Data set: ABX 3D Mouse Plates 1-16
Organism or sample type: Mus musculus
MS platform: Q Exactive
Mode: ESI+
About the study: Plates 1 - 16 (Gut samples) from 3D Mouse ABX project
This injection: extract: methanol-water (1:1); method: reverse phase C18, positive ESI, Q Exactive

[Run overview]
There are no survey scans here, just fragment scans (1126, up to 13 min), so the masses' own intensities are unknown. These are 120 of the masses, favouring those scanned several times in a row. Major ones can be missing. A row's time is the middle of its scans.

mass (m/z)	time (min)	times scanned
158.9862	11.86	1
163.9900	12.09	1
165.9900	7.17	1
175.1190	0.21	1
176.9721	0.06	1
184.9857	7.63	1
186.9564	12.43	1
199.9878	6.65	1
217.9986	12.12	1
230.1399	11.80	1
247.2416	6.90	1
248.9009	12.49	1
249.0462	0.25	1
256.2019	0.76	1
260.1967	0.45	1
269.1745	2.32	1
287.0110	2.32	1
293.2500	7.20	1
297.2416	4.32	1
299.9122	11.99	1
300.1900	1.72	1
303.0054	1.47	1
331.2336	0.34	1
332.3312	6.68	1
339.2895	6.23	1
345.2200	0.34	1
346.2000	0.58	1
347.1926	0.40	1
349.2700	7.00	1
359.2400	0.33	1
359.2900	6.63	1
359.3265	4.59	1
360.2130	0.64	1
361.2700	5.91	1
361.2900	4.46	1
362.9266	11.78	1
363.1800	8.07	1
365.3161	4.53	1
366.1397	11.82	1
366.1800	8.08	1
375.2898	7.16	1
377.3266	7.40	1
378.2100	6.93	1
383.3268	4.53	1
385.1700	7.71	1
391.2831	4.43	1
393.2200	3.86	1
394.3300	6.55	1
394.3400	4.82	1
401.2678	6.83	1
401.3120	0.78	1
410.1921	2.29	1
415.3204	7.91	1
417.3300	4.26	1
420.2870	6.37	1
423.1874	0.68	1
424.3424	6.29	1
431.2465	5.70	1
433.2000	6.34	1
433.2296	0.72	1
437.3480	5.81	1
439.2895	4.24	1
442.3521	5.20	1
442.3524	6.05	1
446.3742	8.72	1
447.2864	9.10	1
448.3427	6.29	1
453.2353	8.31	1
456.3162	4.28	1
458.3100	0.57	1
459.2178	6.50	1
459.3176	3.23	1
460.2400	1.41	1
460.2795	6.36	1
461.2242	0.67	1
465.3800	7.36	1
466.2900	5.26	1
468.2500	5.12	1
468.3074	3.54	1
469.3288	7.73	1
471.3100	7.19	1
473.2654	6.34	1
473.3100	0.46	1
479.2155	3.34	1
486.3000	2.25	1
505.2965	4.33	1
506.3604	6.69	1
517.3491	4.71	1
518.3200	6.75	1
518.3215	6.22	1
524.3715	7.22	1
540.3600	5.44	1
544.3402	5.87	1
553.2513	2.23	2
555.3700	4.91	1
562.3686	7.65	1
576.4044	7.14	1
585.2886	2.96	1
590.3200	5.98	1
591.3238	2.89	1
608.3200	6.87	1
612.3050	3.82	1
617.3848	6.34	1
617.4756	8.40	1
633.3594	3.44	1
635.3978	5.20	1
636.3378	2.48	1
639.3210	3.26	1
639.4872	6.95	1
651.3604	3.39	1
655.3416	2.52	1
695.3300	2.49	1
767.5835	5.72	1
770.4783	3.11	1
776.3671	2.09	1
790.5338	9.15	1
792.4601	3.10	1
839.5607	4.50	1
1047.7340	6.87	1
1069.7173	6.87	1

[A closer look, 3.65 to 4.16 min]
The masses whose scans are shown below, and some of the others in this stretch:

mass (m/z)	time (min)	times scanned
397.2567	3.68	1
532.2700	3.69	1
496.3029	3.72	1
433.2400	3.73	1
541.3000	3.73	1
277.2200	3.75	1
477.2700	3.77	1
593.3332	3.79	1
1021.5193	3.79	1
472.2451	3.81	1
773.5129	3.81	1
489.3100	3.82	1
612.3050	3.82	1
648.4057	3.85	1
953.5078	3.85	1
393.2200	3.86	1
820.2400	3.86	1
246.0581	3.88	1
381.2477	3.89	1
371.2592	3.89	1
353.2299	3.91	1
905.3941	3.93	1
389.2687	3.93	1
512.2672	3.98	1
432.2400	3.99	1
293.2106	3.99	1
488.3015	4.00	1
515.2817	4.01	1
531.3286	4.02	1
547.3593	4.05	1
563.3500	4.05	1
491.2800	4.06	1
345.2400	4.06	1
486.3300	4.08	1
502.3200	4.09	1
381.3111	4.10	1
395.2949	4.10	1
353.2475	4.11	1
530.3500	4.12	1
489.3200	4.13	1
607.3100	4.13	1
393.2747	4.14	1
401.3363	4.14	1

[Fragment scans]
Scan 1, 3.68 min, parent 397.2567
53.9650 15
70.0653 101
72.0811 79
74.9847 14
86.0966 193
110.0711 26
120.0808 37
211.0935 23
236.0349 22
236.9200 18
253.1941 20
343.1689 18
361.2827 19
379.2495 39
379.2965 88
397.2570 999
By mass alone: 120.0808 C8H10N+, 110.0711 C5H8N3+, 86.0966 C5H12N+, 72.0811 C4H10N+, 70.0653 C4H8N+. Commonly read as 120.0808 (phenylalanine immonium), 86.0966 (leucine or isoleucine immonium), 70.0653 (proline immonium), though other structures fit.

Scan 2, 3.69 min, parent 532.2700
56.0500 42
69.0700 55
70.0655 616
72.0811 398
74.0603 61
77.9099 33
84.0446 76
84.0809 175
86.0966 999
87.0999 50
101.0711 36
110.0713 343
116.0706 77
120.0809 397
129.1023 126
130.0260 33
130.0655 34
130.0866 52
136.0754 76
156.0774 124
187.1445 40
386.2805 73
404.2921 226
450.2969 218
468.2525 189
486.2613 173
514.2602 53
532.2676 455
By mass alone: 120.0809 C8H10N+, 110.0713 C5H8N3+, 86.0966 C5H12N+, 72.0811 C4H10N+, 70.0655 C4H8N+. Commonly read as 120.0809 (phenylalanine immonium), 110.0713 (histidine immonium), 86.0966 (leucine or isoleucine immonium), though other structures fit. Candidate ion formulas, none certain: C24H42N3O8S+, score 0.18.

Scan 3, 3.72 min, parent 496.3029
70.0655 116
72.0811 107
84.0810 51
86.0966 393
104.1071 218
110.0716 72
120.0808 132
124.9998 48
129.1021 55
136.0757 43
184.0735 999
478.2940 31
Ion C23H47NO8P+, likely [M+H]+ of C23H46NO8P; structure open.

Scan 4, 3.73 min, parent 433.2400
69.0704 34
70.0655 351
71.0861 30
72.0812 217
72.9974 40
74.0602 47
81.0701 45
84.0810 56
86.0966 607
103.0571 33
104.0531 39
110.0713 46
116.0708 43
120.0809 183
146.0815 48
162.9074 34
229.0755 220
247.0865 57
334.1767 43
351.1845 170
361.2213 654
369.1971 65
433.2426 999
By mass alone: 120.0809 C8H10N+, 86.0966 C5H12N+, 84.0810 C5H10N+, 72.0812 C4H10N+, 70.0655 C4H8N+. Commonly read as 120.0809 (phenylalanine immonium), 86.0966 (leucine or isoleucine immonium), 70.0655 (proline immonium), though other structures fit. Candidate ion formulas, none certain: C17H33N6O7+, score 0.08.

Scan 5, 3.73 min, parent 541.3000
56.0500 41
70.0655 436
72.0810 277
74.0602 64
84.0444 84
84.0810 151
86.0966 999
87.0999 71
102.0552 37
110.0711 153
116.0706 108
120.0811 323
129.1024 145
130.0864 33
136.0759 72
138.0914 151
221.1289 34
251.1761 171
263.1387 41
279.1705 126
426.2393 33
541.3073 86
Tentative composition C29H41N4O6+. A better scan would help confirm this.

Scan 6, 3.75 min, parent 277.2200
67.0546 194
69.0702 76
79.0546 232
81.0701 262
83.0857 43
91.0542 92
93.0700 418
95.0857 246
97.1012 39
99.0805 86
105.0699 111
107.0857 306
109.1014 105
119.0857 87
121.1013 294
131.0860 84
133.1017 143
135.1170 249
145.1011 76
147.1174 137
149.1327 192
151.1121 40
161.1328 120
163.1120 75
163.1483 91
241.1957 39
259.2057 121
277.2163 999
By mass alone: 69.0702 C5H9+, 67.0546 C5H7+. Candidate ion formulas, none certain: C15H33O2S+, score 0.12.

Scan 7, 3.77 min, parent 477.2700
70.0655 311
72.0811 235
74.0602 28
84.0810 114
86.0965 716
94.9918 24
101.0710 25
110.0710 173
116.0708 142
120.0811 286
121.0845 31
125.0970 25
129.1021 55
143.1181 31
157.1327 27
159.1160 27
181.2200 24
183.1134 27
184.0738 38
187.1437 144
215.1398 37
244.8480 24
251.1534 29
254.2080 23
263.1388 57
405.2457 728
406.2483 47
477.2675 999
By mass alone: 120.0811 C8H10N+, 110.0710 C5H8N3+, 86.0965 C5H12N+, 72.0811 C4H10N+, 70.0655 C4H8N+. Commonly read as 120.0811 (phenylalanine immonium), 110.0710 (histidine immonium), 70.0655 (proline immonium), though other structures fit.

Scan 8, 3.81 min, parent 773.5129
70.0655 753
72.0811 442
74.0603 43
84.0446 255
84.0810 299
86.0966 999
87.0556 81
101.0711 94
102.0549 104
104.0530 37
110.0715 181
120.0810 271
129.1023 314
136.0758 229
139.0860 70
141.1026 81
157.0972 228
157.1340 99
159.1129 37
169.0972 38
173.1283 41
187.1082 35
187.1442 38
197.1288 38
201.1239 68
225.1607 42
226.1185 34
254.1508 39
By mass alone: 129.1023 C6H13N2O+, 86.0966 C5H12N+, 84.0810 C5H10N+, 72.0811 C4H10N+, 70.0655 C4H8N+. Commonly read as 86.0966 (leucine or isoleucine immonium), 84.0810 (lysine or pipecolate immonium), 70.0655 (proline immonium), though other structures fit.

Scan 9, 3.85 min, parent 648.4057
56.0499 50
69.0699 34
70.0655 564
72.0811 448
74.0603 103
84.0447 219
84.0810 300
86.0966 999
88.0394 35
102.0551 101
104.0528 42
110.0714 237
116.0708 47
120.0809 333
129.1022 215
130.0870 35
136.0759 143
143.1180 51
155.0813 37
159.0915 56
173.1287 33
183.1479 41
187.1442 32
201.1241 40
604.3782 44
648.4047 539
Ion C30H55N7NaO7+, likely [M+Na]+ of C30H55N7O7; structure open. This ion alone may not settle the call.

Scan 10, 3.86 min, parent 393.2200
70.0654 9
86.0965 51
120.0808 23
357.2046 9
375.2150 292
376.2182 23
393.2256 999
By mass alone: 120.0808 C8H10N+, 86.0965 C5H12N+. Commonly read as 86.0965 (leucine or isoleucine immonium), though other structures fit.

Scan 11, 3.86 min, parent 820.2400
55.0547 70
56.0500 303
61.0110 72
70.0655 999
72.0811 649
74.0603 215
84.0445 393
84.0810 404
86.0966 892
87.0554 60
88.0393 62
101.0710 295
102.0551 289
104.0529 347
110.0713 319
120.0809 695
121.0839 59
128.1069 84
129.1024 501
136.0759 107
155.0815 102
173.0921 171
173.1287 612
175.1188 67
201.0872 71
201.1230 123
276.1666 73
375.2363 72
By mass alone: 173.1287 C8H17N2O2+, 120.0809 C8H10N+, 86.0966 C5H12N+, 72.0811 C4H10N+, 70.0655 C4H8N+. Commonly read as 120.0809 (phenylalanine immonium), 86.0966 (leucine or isoleucine immonium), 70.0655 (proline immonium), though other structures fit.

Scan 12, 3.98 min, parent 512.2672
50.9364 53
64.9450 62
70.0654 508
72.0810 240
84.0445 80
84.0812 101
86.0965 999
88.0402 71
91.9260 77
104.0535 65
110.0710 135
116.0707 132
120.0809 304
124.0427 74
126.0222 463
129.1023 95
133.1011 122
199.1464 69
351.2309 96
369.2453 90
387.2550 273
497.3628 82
Ion C26H42NO7S+, likely [M+H]+ of C26H41NO7S; structure open. A better scan would help confirm this.

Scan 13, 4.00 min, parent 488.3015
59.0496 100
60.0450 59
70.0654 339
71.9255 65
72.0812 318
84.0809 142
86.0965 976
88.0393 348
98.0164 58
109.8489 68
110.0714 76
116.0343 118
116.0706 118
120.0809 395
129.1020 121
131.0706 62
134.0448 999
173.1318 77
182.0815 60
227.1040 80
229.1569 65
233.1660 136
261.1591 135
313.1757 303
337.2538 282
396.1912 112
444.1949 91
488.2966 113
Ion C28H42NO6+, likely [M+H-2H2O]+ of C28H45NO8; structure open. Likely class: Steroids and steroid derivatives.
Chance of each structure:
  7-oxoasparaginolithocholic acid, CC(CCC(=O)NC(CC(=O)O)C(=O)O)C1CCC2C3C(=O)CC4CC(O)CCC4(C)C3CCC12C as [M+H-H2O]+: 0.07
  Asp-bMCA, CC(CCC(=O)NC(CC(=O)O)C(=O)O)C1CCC2C3C(O)C(O)C4CC(O)CCC4(C)C3CCC12C as [M+H-2H2O]+ (in silico): 0.05
  not listed: 0.88

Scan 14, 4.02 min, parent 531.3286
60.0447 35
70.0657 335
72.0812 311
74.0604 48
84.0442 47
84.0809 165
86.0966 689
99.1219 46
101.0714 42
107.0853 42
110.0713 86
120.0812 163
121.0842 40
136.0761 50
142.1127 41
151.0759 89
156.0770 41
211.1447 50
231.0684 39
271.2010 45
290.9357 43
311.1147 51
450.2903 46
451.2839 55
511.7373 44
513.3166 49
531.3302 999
By mass alone: 120.0812 C8H10N+, 86.0966 C5H12N+, 84.0809 C5H10N+, 72.0812 C4H10N+, 70.0657 C4H8N+. Commonly read as 120.0812 (phenylalanine immonium), 86.0966 (leucine or isoleucine immonium), 84.0809 (lysine or pipecolate immonium), though other structures fit. Candidate ion formulas, none certain: C27H43N6O5+, score 0.26.

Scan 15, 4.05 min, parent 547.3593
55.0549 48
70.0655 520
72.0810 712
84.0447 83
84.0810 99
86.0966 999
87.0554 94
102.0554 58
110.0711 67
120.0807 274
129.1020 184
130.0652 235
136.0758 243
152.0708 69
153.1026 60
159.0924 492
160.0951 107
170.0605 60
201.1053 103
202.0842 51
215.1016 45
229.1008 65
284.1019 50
Tentative composition C30H48N3O6+. The selected precursor is its M+1 isotope peak.

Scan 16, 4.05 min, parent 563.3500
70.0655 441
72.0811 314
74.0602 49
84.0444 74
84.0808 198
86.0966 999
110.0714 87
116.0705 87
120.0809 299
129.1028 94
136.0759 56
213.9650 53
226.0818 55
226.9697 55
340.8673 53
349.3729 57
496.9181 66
By mass alone: 120.0809 C8H10N+, 86.0966 C5H12N+, 84.0808 C5H10N+, 72.0811 C4H10N+, 70.0655 C4H8N+. Commonly read as 120.0809 (phenylalanine immonium), 86.0966 (leucine or isoleucine immonium), 84.0808 (lysine or pipecolate immonium), though other structures fit.

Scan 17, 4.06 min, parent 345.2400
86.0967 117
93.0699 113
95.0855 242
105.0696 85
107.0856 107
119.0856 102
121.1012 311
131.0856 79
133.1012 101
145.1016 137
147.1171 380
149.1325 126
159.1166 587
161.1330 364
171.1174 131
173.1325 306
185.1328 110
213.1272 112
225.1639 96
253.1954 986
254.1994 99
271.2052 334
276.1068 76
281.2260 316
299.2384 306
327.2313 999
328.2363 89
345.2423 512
By mass alone: 161.1330 C12H17+, 147.1171 C11H15+, 145.1016 C11H13+, 121.1012 C9H13+, 95.0855 C7H11+.

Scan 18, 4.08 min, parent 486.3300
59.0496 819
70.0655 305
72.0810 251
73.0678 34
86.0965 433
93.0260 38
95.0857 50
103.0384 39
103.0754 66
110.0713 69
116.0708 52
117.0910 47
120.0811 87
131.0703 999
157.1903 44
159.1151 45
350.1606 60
Tentative composition C23H44N5O6+. A better scan would help confirm this.

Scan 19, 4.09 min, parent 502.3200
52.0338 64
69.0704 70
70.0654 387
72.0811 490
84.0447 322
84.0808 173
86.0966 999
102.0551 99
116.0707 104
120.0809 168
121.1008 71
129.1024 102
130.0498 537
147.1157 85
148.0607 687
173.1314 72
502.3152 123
By mass alone: 130.0498 C5H8NO3+, 86.0966 C5H12N+, 84.0447 C4H6NO+, 72.0811 C4H10N+, 70.0654 C4H8N+. Commonly read as 86.0966 (leucine or isoleucine immonium), 84.0447 (glutamate or glutamine fragment), 70.0654 (proline immonium), though other structures fit. Candidate ion formulas, none certain: C26H48NO6S+, score 0.60.

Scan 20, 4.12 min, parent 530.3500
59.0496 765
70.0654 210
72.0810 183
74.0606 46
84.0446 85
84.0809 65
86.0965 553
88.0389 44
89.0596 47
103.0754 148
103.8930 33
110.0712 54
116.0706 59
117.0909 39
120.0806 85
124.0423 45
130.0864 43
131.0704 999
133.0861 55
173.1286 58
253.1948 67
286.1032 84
By mass alone: 131.0704 C6H11O3+, 86.0965 C5H12N+, 72.0810 C4H10N+, 70.0654 C4H8N+, 59.0496 C3H7O+. Commonly read as 86.0965 (leucine or isoleucine immonium), 70.0654 (proline immonium), though other structures fit. Candidate ion formulas, none certain: C28H52NO6S+, score 0.34.

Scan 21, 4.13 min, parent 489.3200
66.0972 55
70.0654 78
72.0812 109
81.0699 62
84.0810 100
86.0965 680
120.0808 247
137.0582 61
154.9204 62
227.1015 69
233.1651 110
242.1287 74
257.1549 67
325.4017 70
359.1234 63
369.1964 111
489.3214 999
By mass alone: 120.0808 C8H10N+, 86.0965 C5H12N+, 84.0810 C5H10N+, 72.0812 C4H10N+, 70.0654 C4H8N+. Commonly read as 120.0808 (phenylalanine immonium), 86.0965 (leucine or isoleucine immonium), though other structures fit.

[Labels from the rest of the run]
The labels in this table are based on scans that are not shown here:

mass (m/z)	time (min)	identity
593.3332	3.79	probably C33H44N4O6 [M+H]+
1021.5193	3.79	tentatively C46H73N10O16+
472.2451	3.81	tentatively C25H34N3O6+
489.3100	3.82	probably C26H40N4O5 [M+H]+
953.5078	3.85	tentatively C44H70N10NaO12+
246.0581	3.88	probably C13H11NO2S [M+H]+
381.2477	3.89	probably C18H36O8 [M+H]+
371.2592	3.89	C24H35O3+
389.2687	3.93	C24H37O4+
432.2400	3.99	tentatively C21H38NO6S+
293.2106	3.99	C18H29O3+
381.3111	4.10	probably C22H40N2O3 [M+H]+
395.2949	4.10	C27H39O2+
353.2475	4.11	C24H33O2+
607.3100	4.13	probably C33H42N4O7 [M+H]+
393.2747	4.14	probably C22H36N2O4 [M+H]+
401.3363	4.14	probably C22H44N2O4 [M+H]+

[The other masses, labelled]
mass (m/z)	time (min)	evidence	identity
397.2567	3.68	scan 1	unknown
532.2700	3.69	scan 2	unknown
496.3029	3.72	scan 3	probably C23H46NO8P [M+H]+
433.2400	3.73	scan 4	unknown
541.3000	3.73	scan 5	tentatively C29H41N4O6+
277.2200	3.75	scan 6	unknown
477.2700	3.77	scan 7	unknown
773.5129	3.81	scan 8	unknown
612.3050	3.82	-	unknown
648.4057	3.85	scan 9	probably C30H55N7O7 [M+Na]+
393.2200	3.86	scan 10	unknown
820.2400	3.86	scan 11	unknown
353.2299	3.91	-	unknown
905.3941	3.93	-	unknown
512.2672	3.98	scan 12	probably C26H41NO7S [M+H]+
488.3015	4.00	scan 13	probably C28H45NO8 [M+H-2H2O]+
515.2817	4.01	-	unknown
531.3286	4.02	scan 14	unknown
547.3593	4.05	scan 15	perhaps an isotope peak of C30H48N3O6+
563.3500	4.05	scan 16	unknown
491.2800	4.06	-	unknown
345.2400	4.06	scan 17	unknown
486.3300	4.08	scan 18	tentatively C23H44N5O6+
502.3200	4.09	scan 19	unknown
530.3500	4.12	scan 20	unknown
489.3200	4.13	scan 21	unknown